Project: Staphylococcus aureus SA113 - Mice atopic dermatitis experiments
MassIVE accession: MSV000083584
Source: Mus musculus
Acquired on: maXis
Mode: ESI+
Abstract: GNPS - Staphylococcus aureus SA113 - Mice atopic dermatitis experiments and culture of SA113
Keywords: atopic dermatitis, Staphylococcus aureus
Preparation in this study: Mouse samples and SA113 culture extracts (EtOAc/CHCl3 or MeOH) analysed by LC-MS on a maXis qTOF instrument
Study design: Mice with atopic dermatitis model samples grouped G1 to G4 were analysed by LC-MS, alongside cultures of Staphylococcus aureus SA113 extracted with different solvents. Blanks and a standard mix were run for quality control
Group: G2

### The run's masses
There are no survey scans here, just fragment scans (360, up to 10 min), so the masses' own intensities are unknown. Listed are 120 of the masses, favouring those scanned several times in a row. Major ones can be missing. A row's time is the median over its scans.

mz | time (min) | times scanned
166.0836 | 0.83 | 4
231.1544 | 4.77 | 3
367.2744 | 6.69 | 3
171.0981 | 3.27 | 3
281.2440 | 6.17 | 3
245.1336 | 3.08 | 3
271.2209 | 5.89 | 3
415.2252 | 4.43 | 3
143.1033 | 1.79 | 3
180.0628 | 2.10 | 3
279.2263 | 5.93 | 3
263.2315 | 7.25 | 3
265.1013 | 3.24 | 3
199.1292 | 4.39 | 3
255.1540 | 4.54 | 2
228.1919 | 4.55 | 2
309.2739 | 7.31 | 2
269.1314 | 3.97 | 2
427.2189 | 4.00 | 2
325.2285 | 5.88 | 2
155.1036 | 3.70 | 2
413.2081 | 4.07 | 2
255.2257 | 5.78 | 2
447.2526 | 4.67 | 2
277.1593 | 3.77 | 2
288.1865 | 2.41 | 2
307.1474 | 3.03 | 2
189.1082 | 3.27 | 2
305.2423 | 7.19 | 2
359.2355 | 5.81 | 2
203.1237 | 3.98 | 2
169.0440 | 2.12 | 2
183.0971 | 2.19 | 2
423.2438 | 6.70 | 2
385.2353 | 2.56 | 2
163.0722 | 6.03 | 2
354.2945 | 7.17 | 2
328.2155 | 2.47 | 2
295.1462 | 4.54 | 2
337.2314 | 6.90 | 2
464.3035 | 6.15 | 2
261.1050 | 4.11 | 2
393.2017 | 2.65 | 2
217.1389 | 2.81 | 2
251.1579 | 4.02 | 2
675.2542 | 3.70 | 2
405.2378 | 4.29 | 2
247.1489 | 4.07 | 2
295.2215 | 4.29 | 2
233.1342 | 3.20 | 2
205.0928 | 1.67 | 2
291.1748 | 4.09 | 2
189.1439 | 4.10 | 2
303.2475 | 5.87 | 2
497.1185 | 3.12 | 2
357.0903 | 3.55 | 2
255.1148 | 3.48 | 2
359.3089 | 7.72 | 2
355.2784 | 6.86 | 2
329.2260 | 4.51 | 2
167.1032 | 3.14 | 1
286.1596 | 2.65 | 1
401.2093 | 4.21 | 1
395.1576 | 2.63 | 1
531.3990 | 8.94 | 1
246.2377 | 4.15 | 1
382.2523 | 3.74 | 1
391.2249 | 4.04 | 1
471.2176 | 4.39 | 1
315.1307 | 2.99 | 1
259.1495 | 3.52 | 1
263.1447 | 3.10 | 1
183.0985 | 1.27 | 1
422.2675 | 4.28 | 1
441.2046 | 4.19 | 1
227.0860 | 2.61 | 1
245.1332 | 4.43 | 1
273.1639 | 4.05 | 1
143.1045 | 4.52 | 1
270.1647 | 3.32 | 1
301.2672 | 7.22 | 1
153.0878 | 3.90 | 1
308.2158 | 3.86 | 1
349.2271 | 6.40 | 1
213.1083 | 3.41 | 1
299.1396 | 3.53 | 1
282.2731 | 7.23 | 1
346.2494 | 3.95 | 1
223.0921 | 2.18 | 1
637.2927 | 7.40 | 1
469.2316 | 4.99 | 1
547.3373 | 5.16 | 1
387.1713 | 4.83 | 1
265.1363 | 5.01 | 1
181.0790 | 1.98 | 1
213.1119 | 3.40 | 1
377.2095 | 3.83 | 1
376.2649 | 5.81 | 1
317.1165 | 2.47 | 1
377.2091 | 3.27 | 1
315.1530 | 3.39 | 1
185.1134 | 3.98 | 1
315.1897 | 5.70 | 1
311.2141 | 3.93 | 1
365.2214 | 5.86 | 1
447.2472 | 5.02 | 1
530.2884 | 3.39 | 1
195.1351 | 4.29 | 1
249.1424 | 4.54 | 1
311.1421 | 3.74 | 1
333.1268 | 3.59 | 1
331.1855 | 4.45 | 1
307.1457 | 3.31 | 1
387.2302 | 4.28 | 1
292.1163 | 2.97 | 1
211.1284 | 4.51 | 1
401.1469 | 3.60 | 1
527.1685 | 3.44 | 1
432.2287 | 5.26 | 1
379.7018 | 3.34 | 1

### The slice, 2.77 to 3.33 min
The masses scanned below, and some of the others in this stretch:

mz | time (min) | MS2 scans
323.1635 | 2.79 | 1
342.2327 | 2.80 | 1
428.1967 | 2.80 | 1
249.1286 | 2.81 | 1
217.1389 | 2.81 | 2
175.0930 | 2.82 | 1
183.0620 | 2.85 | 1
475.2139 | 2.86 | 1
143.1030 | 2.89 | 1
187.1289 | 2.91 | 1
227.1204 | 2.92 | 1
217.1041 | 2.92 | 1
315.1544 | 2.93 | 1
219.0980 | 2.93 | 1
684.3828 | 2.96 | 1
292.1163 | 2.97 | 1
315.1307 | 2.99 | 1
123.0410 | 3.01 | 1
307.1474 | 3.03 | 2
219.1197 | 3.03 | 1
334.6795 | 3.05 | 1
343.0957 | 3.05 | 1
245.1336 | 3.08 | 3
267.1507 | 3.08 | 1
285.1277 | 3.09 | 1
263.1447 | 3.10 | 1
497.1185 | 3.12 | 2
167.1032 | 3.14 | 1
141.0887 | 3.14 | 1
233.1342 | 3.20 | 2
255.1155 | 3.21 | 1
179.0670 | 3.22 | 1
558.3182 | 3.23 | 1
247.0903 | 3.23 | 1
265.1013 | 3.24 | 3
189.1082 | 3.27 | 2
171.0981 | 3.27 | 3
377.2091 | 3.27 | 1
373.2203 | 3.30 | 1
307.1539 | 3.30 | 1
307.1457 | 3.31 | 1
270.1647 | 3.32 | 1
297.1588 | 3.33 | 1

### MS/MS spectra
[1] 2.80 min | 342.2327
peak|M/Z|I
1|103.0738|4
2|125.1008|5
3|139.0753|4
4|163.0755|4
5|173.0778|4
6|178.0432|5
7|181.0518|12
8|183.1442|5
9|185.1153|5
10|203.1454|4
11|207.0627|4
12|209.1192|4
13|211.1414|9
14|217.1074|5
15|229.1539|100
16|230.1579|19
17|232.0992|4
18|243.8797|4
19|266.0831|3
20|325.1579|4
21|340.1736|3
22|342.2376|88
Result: Tentative composition C17H32N3O4+. This scan alone may not settle the call.
Peak formulas, by exact mass: 342.2376 C17H32N3O4+ precursor; 229.1539 C11H21N2O3+
Chance of each structure for C17H31N3O4 [M+H]+: diprotin A, CCC(C)C(N)C(=O)N1CCCC1C(=O)NC(C(=O)O)C(C)CC (12%); Leu-Pro-Ile, CCC(C)C(NC(=O)C1CCCN1C(=O)C(N)CC(C)C)C(=O)O (3%); none of these (85%)

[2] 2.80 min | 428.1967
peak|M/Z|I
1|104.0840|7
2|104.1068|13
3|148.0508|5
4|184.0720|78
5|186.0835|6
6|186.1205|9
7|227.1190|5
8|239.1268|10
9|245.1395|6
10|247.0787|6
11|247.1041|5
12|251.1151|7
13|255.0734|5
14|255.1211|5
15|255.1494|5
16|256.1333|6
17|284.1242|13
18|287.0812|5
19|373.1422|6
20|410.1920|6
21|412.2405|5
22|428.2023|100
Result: Fragments with one fitting formula: 104.1068 C5H14NO+. Often a marker: 104.1068 (choline); isomers are possible.

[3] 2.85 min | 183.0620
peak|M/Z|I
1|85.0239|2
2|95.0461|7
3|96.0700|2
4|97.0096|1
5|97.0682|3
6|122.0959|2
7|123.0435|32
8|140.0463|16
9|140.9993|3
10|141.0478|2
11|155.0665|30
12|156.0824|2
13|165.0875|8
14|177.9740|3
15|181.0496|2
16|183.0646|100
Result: Likely Syringaldehyde, COc1cc(C=O)cc(OC)c1O (C9H10O4, [M+H]+). Class: Phenols. This scan alone may not settle the call.
Peak formulas, by exact mass: 183.0646 C9H11O4+ precursor; 123.0435 C7H7O2+
Chance of each structure for C9H10O4 [M+H]+: Syringaldehyde, COc1cc(C=O)cc(OC)c1O (75%); none of these (25%)

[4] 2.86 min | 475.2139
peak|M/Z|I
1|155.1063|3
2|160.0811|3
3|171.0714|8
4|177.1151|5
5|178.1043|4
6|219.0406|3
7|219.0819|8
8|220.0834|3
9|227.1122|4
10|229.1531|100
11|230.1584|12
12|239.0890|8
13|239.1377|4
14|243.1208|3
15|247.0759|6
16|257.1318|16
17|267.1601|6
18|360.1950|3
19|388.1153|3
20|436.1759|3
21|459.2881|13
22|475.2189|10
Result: Tentative composition C20H35N4O7S+. This scan alone may not settle the call.
Peak formulas, by exact mass: 475.2189 C20H35N4O7S+ precursor; 267.1601 C15H23O4+; 229.1531 C11H21N2O3+

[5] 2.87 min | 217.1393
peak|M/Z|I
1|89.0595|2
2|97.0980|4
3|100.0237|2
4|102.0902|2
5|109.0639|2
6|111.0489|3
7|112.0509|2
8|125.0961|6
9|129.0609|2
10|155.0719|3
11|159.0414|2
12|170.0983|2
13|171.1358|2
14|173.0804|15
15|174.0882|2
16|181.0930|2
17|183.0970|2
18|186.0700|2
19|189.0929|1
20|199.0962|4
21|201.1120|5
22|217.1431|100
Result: Neutral losses: CH2O2 to 171.1358.

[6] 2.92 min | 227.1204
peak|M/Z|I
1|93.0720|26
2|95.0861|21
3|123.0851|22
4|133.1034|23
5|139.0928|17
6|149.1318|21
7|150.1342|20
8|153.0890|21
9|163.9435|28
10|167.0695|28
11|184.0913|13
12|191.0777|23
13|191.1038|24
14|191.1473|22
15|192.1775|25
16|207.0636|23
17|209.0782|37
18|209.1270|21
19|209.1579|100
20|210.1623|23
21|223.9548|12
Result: Neutral losses: HCl to 191.1473. Fragments with one fitting formula: 95.0861 C7H11+.

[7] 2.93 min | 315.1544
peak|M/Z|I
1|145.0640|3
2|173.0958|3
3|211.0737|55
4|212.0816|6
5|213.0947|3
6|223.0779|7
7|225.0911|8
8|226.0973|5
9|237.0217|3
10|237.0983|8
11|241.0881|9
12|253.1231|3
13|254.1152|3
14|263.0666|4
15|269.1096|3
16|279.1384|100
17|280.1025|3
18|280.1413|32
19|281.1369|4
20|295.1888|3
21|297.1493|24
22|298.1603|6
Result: [M+H]+ of C19H22O4; a weak lead is Oc1ccc2cc1Oc1ccc(cc1)CCC(O)CC(O)CC2 or something close to it.
Peak formulas, by exact mass: 297.1493 C19H21O3+; 279.1384 C19H19O2+; 241.0881 C15H13O3+; 225.0911 C15H13O2+; 211.0737 C14H11O2+
Chance of each structure for C19H22O4 [M+H]+: Oc1ccc2cc1Oc1ccc(cc1)CCC(O)CC(O)CC2 (32%); Oc1ccc2cc1Oc1ccc(cc1)CCCCC(O)C(O)C2 (in silico) (4%); Oc1ccc2cc1Oc1ccc(cc1)C(O)CCCC(O)CC2 (4%); Oc1ccc2cc1Oc1ccc(cc1)C(O)CC(O)CCCC2 (3%); none of these (57%)

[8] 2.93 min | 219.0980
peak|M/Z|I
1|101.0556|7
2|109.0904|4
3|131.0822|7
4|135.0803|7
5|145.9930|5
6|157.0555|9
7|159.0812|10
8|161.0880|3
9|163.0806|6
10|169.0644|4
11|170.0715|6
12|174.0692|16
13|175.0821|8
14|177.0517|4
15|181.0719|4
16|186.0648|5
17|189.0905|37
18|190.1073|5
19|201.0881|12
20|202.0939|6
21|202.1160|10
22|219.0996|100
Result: Neutral losses: H2O to 201.0881, CH2O to 189.0905, C3H6 to 177.0517.

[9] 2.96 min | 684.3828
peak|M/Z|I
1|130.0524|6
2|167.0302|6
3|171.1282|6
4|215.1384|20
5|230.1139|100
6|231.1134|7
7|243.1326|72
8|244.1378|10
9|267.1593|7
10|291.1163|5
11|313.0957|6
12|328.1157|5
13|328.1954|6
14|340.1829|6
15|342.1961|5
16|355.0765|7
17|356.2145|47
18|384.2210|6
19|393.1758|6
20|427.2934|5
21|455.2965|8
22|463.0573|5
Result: C31H54N7O10+; most likely C31H53N7O10 as [M+H]+. No structure assigned. This scan alone may not settle the call.
Peak formulas, by exact mass: 231.1134 C13H15N2O2+; 215.1384 C10H19N2O3+

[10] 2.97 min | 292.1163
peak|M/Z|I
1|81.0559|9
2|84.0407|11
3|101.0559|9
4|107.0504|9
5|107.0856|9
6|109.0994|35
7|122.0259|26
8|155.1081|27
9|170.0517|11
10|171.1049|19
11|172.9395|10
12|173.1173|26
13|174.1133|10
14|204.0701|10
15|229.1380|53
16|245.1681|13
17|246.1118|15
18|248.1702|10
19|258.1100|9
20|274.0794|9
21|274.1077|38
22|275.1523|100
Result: Neutral losses: H2O to 274.1077, CH2O2 to 246.1118.

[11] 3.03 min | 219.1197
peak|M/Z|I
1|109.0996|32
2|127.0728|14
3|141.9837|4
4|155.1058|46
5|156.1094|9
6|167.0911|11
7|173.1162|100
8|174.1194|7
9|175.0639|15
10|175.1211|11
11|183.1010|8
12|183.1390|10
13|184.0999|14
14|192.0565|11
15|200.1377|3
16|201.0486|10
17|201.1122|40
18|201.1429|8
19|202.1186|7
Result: C10H19O5+; most likely C10H18O5 as [M+H]+. No structure assigned. This scan alone may not settle the call.
Peak formulas, by exact mass: 201.1122 C10H17O4+; 183.1010 C10H15O3+; 173.1162 C9H17O3+; 167.0911 C6H15O5+; 155.1058 C9H15O2+
Chance of each structure for C10H18O5 [M+H]+: 2-Hydroxydecanedioic acid, O=C(O)CCCCCCCC(O)C(=O)O (20%); none of these (80%)

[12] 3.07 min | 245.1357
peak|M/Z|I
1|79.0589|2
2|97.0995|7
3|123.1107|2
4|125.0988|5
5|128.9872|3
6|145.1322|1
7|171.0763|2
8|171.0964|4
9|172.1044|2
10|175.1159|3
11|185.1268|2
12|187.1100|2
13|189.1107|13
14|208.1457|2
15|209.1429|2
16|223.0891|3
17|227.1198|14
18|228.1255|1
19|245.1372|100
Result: Ion formula C12H21O5+; adduct and structure open. This scan alone may not settle the call.

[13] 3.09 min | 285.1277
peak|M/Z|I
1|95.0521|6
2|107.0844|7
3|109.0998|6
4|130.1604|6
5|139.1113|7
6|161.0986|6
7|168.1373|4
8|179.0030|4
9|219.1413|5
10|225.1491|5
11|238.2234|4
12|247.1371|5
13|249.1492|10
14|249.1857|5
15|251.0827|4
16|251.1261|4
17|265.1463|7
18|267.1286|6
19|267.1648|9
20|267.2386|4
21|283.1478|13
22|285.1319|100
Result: Ion formula C12H22NaO6+; adduct and structure open. This ion alone may not settle the call.

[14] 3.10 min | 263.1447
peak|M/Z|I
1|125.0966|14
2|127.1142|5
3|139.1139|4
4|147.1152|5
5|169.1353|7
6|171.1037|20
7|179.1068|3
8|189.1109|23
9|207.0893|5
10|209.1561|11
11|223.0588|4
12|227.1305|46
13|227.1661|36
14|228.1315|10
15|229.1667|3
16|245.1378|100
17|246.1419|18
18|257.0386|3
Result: Tentative composition C12H23O6+. This scan alone may not settle the call.
Peak formulas, by exact mass: 245.1378 C12H21O5+; 227.1305 C12H19O4+; 189.1109 C9H17O4+; 171.1037 C9H15O3+; 125.0966 C8H13O+

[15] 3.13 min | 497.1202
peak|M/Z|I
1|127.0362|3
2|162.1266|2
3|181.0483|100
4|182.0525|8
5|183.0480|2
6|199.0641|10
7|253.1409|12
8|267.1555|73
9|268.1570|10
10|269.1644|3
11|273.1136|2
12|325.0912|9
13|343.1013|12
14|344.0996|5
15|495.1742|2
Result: Formula candidates: C21H25N2O10S+, score 0.08.

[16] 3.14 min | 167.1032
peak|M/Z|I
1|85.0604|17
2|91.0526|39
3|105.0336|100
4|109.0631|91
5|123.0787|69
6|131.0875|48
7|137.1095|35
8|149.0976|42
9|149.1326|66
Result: Not annotated.

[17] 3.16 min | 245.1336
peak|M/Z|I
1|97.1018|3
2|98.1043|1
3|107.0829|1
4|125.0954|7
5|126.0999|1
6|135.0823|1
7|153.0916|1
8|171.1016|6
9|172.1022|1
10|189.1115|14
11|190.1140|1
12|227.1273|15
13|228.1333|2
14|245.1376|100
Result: Ion formula C12H21O5+; adduct and structure open.
Peak formulas, by exact mass: 245.1376 C12H21O5+ precursor; 227.1273 C12H19O4+; 189.1115 C9H17O4+; 171.1016 C9H15O3+; 153.0916 C9H13O2+; 125.0954 C8H13O+; 97.1018 C7H13+

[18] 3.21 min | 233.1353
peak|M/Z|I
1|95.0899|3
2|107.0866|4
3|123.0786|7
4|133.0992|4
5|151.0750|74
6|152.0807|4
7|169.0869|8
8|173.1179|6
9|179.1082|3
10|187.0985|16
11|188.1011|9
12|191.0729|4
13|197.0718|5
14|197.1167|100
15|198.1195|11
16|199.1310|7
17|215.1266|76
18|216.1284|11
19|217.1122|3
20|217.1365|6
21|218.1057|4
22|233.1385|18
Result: C11H21O5+; most likely C11H20O5 as [M+H]+. No structure assigned.
Peak formulas, by exact mass: 233.1385 C11H21O5+ precursor; 215.1266 C11H19O4+; 197.1167 C11H17O3+; 187.0985 C9H15O4+; 173.1179 C9H17O3+; 169.0869 C9H13O3+; 151.0750 C9H11O2+

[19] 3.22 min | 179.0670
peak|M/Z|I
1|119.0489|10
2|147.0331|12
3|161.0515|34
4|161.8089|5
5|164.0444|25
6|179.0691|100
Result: Ion formula C10H11O3+; adduct and structure open. This scan alone may not settle the call.

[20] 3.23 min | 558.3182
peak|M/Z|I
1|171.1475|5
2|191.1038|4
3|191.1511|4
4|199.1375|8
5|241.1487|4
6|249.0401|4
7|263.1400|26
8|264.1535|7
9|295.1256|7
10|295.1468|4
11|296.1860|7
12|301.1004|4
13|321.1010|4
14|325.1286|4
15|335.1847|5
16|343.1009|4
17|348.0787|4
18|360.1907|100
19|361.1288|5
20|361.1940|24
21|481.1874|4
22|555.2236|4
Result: [M+H]+ of C29H43N5O6; a weak lead is CC(C)C(N)C(=O)NC(C(=O)N1CCCC1C(=O)N1CCCC1C(=O)NC(Cc1ccccc1)C(=O)O)C(C)C or something close to it. Class: Polypeptides. This scan alone may not settle the call.
Peak formulas, by exact mass: 325.1286 C17H17N4O3+; 295.1256 C21H15N2+; 264.1535 C10H22N3O5+; 263.1400 C14H19N2O3+; 241.1487 C7H21N4O5+; 191.1511 C7H19N4O2+; 191.1038 C7H15N2O4+

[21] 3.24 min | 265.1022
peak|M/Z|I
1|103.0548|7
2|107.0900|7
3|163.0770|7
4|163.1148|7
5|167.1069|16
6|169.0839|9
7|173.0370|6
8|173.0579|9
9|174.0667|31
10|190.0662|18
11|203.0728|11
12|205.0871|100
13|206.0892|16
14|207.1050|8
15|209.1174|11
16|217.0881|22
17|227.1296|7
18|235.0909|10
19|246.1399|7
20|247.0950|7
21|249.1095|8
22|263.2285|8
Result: Ion formula C14H17O5+; adduct and structure open. This scan alone may not settle the call.
Peak formulas, by exact mass: 247.0950 C14H15O4+; 217.0881 C13H13O3+; 209.1174 C12H17O3+; 205.0871 C12H13O3+; 203.0728 C12H11O3+; 167.1069 C10H15O2+; 163.0770 C10H11O2+; 103.0548 C8H7+

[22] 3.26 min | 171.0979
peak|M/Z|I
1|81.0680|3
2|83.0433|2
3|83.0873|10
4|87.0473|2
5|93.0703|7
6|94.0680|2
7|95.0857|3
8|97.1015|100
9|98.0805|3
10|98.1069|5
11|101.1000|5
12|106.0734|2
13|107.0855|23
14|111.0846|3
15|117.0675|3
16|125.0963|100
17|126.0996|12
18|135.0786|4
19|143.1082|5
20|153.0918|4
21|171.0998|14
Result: Fragments with one fitting formula: 83.0873 C6H11+.

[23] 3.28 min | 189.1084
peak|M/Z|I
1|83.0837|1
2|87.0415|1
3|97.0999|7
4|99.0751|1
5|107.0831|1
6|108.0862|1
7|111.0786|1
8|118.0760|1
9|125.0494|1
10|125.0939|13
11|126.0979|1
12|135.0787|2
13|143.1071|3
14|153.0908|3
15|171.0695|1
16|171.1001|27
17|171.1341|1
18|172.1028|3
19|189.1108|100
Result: Tentatively Azelaic acid, O=C(O)CCCCCCCC(=O)O (C9H16O4, [M+H]+).

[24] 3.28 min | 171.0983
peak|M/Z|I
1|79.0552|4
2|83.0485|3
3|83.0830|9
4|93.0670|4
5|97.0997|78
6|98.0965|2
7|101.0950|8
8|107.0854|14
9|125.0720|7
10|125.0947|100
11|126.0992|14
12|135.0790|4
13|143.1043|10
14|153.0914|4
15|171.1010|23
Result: Comes out with scan 23, and the two masses fit one molecule, C9H16O4, as [M+H]+ there and [M+H-H2O]+ here. Without that clue: Neutral losses: CO to 143.1043, CH2O2 to 125.0947, C2H2O3 to 97.0997.

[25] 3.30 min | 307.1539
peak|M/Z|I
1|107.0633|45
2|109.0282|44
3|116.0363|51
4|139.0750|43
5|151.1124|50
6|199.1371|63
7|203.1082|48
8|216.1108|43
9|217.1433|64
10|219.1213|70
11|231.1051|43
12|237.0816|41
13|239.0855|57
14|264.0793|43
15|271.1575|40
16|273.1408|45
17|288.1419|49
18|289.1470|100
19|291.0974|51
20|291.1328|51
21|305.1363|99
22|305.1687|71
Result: Neutral losses: H2O to 289.1470.

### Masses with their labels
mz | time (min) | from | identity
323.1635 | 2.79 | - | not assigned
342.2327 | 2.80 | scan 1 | tentatively C17H32N3O4+
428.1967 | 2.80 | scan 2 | not assigned
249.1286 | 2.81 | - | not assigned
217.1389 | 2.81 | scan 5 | not assigned
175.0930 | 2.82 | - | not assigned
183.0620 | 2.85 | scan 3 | likely Syringaldehyde, C9H10O4 [M+H]+
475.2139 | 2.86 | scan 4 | tentatively C20H35N4O7S+
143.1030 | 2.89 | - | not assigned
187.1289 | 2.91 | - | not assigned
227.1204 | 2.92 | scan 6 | not assigned
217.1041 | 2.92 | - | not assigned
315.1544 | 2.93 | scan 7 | tentatively Oc1ccc2cc1Oc1ccc(cc1)CCC(O)CC(O)CC2 or an isomer, C19H22O4 [M+H]+
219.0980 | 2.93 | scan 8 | not assigned
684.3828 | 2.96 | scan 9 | probably C31H53N7O10 [M+H]+
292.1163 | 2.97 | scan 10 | not assigned
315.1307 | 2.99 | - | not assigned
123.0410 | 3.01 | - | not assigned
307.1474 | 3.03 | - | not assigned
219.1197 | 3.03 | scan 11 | probably C10H18O5 [M+H]+
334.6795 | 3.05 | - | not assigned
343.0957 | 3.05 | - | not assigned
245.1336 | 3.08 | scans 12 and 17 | probably C12H21O5+
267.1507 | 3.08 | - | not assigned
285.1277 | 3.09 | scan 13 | probably C12H22NaO6+
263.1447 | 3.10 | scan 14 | tentatively C12H23O6+
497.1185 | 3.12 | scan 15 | not assigned
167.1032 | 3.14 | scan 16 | not assigned
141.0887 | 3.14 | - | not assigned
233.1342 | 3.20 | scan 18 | probably C11H20O5 [M+H]+
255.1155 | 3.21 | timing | probably [M+Na]+ of the molecule that gives 233.1342 (C11H20O5)
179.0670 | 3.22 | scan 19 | probably C10H11O3+
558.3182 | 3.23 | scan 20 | tentatively CC(C)C(N)C(=O)NC(C(=O)N1CCCC1C(=O)N1CCCC1C(=O)NC(Cc1ccccc1)C(=O)O)C(C)C or an isomer, C29H43N5O6 [M+H]+
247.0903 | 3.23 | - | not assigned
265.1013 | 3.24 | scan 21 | probably C14H17O5+
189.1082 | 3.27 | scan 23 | tentatively Azelaic acid, C9H16O4 [M+H]+
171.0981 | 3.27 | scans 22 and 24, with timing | probably [M+H-H2O]+ of the molecule that gives 189.1082 (tentatively Azelaic acid)
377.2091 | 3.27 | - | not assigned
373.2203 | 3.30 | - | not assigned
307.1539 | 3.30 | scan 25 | not assigned
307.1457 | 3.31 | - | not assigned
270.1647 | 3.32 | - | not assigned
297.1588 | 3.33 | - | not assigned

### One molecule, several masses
- At 3.20 min, 2 masses probably come from one molecule, C11H20O5: 233.1342 [M+H]+ and 255.1155 [M+Na]+.
- At 3.27 min, 2 masses probably come from one molecule, tentatively Azelaic acid (C9H16O4): 189.1082 [M+H]+ and 171.0981 [M+H-H2O]+.